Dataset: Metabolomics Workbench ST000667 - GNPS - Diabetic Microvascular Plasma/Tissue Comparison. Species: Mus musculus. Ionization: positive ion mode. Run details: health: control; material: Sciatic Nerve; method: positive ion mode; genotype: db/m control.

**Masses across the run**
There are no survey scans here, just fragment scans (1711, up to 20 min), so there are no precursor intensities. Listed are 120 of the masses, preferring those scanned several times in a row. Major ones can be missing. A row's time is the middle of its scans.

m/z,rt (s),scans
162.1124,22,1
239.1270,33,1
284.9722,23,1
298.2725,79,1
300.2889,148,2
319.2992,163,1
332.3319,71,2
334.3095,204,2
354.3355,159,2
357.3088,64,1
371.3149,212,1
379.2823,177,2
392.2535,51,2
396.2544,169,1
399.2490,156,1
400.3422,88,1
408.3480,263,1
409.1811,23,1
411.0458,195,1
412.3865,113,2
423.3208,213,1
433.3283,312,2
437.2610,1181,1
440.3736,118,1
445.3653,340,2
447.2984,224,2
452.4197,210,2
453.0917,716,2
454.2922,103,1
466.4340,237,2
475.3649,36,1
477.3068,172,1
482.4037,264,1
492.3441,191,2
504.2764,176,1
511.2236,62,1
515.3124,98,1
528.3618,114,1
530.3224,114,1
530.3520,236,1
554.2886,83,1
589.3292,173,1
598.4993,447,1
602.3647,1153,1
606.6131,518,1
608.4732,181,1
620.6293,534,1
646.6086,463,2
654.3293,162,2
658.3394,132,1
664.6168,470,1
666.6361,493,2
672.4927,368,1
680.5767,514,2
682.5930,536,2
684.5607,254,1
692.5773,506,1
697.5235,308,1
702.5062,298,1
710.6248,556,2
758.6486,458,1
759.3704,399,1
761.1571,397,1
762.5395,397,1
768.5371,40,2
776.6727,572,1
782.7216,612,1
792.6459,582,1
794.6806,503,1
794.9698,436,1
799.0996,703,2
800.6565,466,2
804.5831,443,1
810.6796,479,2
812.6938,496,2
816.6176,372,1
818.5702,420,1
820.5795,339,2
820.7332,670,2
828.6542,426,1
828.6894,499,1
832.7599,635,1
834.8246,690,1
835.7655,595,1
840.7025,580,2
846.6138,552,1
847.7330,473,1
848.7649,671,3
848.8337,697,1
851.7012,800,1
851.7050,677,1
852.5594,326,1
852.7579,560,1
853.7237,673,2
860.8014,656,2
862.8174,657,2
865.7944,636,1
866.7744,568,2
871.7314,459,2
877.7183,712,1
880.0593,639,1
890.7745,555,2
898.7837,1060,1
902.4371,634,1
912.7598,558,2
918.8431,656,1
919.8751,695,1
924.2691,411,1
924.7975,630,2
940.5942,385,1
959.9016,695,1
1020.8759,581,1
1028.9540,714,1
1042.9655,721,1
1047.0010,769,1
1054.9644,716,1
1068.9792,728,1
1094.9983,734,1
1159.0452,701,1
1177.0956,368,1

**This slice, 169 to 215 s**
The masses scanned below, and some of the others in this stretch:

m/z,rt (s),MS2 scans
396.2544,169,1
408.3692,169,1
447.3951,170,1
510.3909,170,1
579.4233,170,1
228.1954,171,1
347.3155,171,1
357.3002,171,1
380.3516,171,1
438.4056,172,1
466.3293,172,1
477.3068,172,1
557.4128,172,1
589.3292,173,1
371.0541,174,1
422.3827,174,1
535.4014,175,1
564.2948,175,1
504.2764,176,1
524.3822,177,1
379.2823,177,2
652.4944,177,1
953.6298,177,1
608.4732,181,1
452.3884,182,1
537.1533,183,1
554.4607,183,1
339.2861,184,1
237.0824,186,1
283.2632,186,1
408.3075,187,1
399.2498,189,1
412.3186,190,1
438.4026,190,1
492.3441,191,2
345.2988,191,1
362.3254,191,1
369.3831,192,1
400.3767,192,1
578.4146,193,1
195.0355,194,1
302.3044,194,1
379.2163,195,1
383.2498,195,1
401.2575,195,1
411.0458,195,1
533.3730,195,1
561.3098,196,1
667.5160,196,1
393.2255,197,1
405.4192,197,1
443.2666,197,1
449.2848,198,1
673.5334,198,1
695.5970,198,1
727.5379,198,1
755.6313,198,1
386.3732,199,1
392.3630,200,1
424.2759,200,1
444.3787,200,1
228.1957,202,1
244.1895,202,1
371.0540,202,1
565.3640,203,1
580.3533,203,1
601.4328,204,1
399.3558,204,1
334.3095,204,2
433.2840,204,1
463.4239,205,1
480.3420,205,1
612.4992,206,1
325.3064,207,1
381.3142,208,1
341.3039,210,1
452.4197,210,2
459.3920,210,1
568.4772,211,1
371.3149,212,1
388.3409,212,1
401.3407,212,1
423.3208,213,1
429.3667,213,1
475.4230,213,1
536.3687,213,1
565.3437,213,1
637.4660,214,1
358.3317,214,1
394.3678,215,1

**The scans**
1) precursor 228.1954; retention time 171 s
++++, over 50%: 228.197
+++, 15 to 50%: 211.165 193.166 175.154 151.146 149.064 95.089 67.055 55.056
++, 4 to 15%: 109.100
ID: The ion is C13H26NO2+.

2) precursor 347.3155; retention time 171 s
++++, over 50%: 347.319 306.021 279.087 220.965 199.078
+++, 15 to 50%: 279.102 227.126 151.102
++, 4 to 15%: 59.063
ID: Tentative composition C20H43O4+. A better scan would help confirm this.

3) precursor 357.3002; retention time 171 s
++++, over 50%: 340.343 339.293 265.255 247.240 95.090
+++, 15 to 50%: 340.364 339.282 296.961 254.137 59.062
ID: Tentative composition C21H41O4+.

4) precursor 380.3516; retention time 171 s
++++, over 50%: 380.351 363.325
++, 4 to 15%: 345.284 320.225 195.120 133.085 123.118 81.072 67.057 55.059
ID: Tentative composition C24H46NO2+. A better scan would help confirm this.
Peaks: 123.118 C9H15+ | 363.325 C24H43O2+ (loss of NH3) | 380.351 C24H46NO2+ (precursor)

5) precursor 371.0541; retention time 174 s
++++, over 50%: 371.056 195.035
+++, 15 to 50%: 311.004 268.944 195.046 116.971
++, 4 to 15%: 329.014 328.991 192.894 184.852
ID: Likely metal adduct ion. A better scan would help confirm this.

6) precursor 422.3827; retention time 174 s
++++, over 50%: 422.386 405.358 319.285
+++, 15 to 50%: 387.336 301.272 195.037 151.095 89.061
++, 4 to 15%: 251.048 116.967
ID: Mass differences fit NH3 to 405.358. By mass alone: 89.061 C4H9O2+. Possible markers: 89.061 (polyethylene glycol unit). No formula scored well. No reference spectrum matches.

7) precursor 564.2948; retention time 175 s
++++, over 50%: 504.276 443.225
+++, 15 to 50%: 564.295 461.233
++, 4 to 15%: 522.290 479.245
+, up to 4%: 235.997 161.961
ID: Mass differences fit C2H4O2 to 504.276. Candidate ion formulas, none certain: C28H47NNaO7S+ 0.29. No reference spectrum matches.

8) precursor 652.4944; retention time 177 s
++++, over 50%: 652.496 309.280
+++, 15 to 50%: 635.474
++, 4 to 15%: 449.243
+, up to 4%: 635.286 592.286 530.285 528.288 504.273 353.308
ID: Mass differences fit NH3 to 635.474. Candidate ion formulas, none certain: C34H70NO10+ 0.15. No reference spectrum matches.

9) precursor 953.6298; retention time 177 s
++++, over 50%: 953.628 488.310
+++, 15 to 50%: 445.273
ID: Tentative composition C46H96N2NaO12P2+. This ion alone may not settle the call.

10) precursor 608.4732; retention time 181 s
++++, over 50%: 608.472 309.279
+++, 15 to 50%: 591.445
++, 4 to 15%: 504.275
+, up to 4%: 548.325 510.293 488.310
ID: C32H66NO9+; most likely C32H62O9 as [M+NH4]+. No structure assigned. Likely class: Fatty Acyls.
Peaks: 309.279 C20H37O2+ | 591.445 C32H63O9+ (loss of NH3) | 608.472 C32H66NO9+ (precursor)
Candidates for C32H62O9 [M+NH4]+, with the chance of each: CCCCCCCCC=CCCCCCCCC(=O)OCCOCCOCCOCCOCCOCCOCCO (in silico), p=0.16 | other, p=0.84

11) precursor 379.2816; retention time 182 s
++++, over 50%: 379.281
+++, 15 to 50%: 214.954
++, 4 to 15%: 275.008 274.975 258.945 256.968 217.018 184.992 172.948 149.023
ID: Tentative composition C21H40NaO4+. This ion alone may not settle the call.

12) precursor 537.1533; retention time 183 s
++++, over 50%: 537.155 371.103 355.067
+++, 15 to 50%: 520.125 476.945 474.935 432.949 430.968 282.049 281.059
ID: No formula scored well. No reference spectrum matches.

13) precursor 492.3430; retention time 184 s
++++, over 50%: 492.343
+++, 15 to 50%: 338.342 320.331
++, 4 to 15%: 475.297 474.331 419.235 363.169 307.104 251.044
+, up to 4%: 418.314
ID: Tentatively the lipid LPE O-20:2 (C25H50NO6P, [M+H]+).

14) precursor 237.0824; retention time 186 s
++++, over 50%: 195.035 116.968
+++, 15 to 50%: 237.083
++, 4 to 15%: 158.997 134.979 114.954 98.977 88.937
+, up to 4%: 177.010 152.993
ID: Likely inorganic or metal-containing ion.

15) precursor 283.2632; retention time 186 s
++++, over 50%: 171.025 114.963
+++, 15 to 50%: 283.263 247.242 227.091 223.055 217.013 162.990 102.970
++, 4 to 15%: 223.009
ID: The ion is C18H35O2+. Some main peaks are unassigned, so the spectrum may be mixed.

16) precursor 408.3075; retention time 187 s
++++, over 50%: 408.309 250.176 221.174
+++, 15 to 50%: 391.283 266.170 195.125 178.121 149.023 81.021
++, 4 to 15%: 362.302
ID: The ion is C24H42NO4+. A better scan would help confirm this.
Peaks: 149.023 C8H5O3+ | 195.125 C11H17NO2+• | 221.174 C11H25O4+ | 391.283 C24H39O4+ (loss of NH3) | 408.309 C24H42NO4+ (precursor)

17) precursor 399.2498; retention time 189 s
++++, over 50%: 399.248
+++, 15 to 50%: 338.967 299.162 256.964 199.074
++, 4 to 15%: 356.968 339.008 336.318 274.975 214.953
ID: The ion is C18H40O7P+.

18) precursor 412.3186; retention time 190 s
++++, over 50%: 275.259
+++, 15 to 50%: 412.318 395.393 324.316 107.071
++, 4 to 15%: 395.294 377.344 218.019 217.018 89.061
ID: Mass differences fit NH3 to 395.294. By mass alone: 89.061 C4H9O2+. No formula scored well. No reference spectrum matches.

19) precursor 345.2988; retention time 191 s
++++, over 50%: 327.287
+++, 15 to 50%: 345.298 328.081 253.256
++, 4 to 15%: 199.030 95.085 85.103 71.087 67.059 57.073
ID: Tentative composition C20H41O4+. A better scan would help confirm this.

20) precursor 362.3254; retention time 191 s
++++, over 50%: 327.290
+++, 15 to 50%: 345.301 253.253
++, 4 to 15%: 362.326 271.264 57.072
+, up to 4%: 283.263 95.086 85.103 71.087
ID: Probably MG 17:0, C20H40O4, as [M+NH4]+.
Peaks: 253.253 C17H33O+ | 271.264 C17H35O2+ (loss of C3H9NO2) | 327.290 C20H39O3+ (loss of H2O + NH3) | 345.301 C20H41O4+ (loss of NH3) | 362.326 C20H44NO4+ (precursor)

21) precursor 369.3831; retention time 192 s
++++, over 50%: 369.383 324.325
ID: C23H49N2O+; most likely C23H48N2O as [M+H]+. No structure assigned.
Peaks: 324.325 C21H42NO+ (loss of C2H7N) | 369.383 C23H49N2O+ (precursor)

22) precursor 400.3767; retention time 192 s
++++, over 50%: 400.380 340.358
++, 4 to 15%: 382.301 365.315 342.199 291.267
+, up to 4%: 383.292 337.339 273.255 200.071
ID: The ion is C24H50NO3+.
Peaks: 340.358 C22H46NO+ (loss of C2H4O2) | 400.380 C24H50NO3+ (precursor)
Candidates for C24H46O3 [M+NH4]+, with the chance of each: 3-oxotetracosanoic acid, CCCCCCCCCCCCCCCCCCCCCC(=O)CC(=O)O, p=0.08 | 5-oxotetracosanoic acid, CCCCCCCCCCCCCCCCCCCC(=O)CCCC(=O)O, p=0.03 | other, p=0.89

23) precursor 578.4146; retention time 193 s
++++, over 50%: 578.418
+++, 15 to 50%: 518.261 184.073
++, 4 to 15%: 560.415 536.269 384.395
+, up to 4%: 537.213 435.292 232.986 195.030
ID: Tentatively the lipid PC O-22:1 (C30H60NO7P, [M+H]+).
Peaks: 184.073 C5H15NO4P+ | 578.418 C30H61NO7P+ (precursor)

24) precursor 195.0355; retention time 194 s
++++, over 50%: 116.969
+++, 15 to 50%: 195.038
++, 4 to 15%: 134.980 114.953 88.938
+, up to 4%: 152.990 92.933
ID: Likely inorganic or metal-containing ion.

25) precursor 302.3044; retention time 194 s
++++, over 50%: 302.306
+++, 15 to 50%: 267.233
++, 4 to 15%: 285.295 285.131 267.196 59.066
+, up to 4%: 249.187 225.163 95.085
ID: Tentative composition C18H40NO2+.

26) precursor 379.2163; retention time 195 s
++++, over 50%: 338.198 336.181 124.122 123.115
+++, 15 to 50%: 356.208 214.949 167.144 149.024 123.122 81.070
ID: By mass alone: 167.144 C11H19O+, 81.070 C6H9+. No formula scored well. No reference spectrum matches.

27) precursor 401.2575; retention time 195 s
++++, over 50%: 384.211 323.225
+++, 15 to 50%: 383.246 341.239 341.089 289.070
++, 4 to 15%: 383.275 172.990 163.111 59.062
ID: Mass differences fit C2H4O2 to 341.239. By mass alone: 59.062 C2H7N2+. No formula scored well. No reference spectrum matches.

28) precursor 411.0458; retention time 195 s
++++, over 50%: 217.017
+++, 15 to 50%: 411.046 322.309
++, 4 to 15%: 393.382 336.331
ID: Candidate ion formulas, none certain: C16H15N2O9S+ 0.13. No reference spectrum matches.

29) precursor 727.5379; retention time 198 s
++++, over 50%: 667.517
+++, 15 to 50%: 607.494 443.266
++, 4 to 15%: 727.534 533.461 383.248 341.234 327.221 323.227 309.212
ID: Candidate ion formulas, none certain: C38H81O8P2+ 0.09. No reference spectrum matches.

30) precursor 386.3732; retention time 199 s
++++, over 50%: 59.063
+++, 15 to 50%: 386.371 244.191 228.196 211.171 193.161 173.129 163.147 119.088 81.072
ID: No formula scored well. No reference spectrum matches.

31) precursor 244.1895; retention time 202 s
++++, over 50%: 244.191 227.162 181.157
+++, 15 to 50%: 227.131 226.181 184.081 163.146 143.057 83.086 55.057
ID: The ion is C13H26NO3+. A better scan would help confirm this.

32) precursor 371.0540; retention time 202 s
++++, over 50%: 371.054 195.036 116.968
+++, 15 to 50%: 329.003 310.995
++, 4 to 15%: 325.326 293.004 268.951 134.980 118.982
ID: Likely metal adduct ion.

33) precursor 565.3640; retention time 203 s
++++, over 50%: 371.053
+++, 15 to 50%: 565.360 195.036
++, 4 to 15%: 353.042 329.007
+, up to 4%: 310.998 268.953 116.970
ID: The ion is C29H54N2NaO5S+. This ion alone may not settle the call. Some main peaks are unassigned, so the spectrum may be mixed.

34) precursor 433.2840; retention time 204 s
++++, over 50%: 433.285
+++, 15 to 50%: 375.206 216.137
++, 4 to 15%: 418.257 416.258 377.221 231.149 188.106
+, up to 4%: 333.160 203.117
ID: The ion is C28H37N2O2+. Likely class: Quinolines and derivatives.
Peaks: 188.106 C12H14NO+ | 203.117 C12H15N2O+ | 231.149 C14H19N2O+ | 333.160 C21H21N2O2+ | 375.206 C24H27N2O2+ (loss of C4H10) | 377.221 C24H29N2O2+ (loss of C4H8) | 416.258 C28H34NO2+ (loss of NH3) | 433.285 C28H37N2O2+ (precursor)

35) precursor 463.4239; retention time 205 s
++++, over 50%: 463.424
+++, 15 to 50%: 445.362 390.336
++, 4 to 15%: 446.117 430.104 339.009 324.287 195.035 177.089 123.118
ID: By mass alone: 123.118 C9H15+. No formula scored well. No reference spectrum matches.

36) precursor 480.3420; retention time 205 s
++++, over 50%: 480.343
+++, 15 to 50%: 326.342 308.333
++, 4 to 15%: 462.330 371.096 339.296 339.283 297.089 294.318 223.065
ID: Tentatively the lipid LPC O-16:1 (C24H50NO6P, [M+H]+).
Peaks: 294.318 C20H40N+ | 308.333 C21H42N+ | 326.342 C21H44NO+ | 480.343 C24H51NO6P+ (precursor)

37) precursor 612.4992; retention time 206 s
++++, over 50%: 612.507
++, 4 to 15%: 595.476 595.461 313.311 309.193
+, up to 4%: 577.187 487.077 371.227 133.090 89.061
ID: Tentative composition C32H70NO9+. A better scan would help confirm this.

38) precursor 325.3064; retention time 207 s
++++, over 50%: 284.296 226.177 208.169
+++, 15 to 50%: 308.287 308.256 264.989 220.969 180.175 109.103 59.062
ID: No formula scored well. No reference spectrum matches.

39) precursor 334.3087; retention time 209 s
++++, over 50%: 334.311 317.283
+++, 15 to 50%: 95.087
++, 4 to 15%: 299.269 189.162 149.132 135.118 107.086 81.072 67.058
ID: The ion is C22H40NO+. A better scan would help confirm this.
Peaks: 95.087 C7H11+ | 107.086 C8H11+ | 135.118 C10H15+ | 149.132 C11H17+ | 317.283 C22H37O+ (loss of NH3) | 334.311 C22H40NO+ (precursor)

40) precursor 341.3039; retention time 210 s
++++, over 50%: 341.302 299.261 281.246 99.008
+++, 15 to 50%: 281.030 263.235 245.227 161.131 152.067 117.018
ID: The ion is C21H41O3+. A better scan would help confirm this.

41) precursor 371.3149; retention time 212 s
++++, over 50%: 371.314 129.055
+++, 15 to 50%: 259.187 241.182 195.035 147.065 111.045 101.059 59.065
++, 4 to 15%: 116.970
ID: Tentatively Di(2-ethylhexyl) adipate, CCCCC(CC)COC(=O)CCCCC(=O)OCC(CC)CCCC (C22H42O4, [M+H]+). A better scan would help confirm this.
Peaks: 111.045 C6H7O2+ | 129.055 C6H9O3+ | 147.065 C6H11O4+ | 241.182 C14H25O3+ | 371.314 C22H43O4+ (precursor)
Candidates for C22H42O4 [M+H]+, with the chance of each: Di(2-ethylhexyl) adipate, CCCCC(CC)COC(=O)CCCCC(=O)OCC(CC)CCCC, p=0.69 | Dioctyl adipate, CCCCCCCCOC(=O)CCCCC(=O)OCCCCCCCC, p=0.04 | other, p=0.27

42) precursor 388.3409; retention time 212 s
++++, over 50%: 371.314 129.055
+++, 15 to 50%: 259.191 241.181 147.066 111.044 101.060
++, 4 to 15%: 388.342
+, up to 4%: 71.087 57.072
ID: Appears at about the same time as scan 41, and the two masses fit one molecule, C22H42O4, as [M+H]+ there and [M+NH4]+ here. That would make the ion C22H46NO4+.
Peaks: 101.060 C5H9O2+ | 111.044 C6H7O2+ | 129.055 C6H9O3+ | 147.066 C6H11O4+ | 259.191 C14H27O4+ | 371.314 C22H43O4+ (loss of NH3) | 388.342 C22H46NO4+ (precursor)

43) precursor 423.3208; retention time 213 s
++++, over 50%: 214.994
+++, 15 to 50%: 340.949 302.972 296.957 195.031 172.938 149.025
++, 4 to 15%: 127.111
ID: The ion is C27H44NaO2+. This ion alone may not settle the call. Some main peaks are unassigned, so the spectrum may be mixed.

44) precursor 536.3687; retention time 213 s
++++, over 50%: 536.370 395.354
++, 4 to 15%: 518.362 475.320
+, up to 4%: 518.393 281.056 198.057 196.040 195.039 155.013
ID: [M+H]+ of LPE 22:1, C27H54NO7P (rule-based lipid annotation).
Peaks: 395.354 C25H47O3+ | 475.320 C25H48O6P+ (loss of C2H7NO) | 518.362 C27H53NO6P+ (loss of H2O) | 536.370 C27H55NO7P+ (precursor)

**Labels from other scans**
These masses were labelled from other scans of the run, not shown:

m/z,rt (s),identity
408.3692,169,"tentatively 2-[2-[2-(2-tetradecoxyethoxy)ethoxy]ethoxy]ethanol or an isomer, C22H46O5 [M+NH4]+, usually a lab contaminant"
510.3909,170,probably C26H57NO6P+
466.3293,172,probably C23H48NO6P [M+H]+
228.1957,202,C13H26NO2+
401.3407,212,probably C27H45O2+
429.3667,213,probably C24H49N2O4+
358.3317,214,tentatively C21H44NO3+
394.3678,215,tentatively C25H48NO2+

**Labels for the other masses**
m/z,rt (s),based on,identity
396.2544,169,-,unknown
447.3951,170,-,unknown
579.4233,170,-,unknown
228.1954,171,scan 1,probably C13H26NO2+
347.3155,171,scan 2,tentatively C20H43O4+
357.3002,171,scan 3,tentatively C21H41O4+
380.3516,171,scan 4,tentatively C24H46NO2+
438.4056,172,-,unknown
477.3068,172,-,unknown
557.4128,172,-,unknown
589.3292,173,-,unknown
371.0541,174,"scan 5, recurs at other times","probably a metal adduct ion (perhaps background, or a peak's tail)"
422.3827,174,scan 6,unknown
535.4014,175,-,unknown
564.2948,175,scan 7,unknown
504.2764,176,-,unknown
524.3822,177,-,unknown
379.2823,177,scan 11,tentatively C21H40NaO4+
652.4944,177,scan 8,unknown
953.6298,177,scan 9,tentatively C46H96N2NaO12P2+
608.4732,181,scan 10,probably C32H62O9 [M+NH4]+
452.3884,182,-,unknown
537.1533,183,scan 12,unknown
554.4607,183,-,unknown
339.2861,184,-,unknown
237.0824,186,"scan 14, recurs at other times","probably an inorganic or metal-containing ion (perhaps background, or a peak's tail)"
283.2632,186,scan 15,probably C18H35O2+ (the spectrum may be mixed)
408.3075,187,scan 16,probably C24H42NO4+
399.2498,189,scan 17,probably C18H40O7P+
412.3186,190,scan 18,unknown
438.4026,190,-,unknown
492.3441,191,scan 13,"tentatively LPE O-20:2, C25H50NO6P [M+H]+"
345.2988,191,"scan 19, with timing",probably [M+H]+ of the molecule that gives 362.3254 (likely MG 17:0)
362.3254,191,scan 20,"likely MG 17:0, C20H40O4 [M+NH4]+"
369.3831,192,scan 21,probably C23H48N2O [M+H]+
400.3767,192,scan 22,C24H50NO3+
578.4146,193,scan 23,"tentatively PC O-22:1, C30H60NO7P [M+H]+"
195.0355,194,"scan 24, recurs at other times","probably an inorganic or metal-containing ion (perhaps background, or a peak's tail)"
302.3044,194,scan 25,tentatively C18H40NO2+
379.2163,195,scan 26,unknown
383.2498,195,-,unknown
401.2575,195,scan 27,unknown
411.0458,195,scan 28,unknown
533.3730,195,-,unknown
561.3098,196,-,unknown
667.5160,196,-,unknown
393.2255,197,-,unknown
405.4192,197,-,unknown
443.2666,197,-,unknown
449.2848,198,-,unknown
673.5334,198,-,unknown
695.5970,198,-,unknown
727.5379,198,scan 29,unknown
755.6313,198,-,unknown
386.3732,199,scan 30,unknown
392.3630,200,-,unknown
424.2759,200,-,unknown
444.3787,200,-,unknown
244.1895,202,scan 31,probably C13H26NO3+
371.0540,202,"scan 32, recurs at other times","probably a metal adduct ion (perhaps background, or a peak's tail)"
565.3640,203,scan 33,probably C29H54N2NaO5S+ (the spectrum may be mixed)
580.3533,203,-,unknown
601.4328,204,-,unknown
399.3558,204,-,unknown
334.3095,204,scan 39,probably C22H40NO+
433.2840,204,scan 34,C28H37N2O2+
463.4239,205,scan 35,unknown
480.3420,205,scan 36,"tentatively LPC O-16:1, C24H50NO6P [M+H]+"
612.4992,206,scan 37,tentatively C32H70NO9+
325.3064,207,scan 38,unknown
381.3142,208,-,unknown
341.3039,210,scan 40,probably C21H41O3+
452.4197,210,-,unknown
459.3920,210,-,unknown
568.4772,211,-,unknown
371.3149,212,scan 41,"tentatively Di(2-ethylhexyl) adipate, C22H42O4 [M+H]+, usually a lab contaminant"
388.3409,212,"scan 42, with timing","probably [M+NH4]+ of the molecule that gives 371.3149 (tentatively Di(2-ethylhexyl) adipate), usually a lab contaminant"
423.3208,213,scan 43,probably C27H44NaO2+ (the spectrum may be mixed)
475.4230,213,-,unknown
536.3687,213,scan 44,"LPE 22:1, C27H54NO7P [M+H]+"
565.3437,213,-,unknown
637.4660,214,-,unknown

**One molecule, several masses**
- At 191 s, 2 masses probably come from one molecule, likely MG 17:0 (C20H40O4): 362.3254 [M+NH4]+ and 345.2988 [M+H]+.
- At 212 s, 2 masses probably come from one molecule, tentatively Di(2-ethylhexyl) adipate (C22H42O4), usually a lab contaminant: 371.3149 [M+H]+ and 388.3409 [M+NH4]+.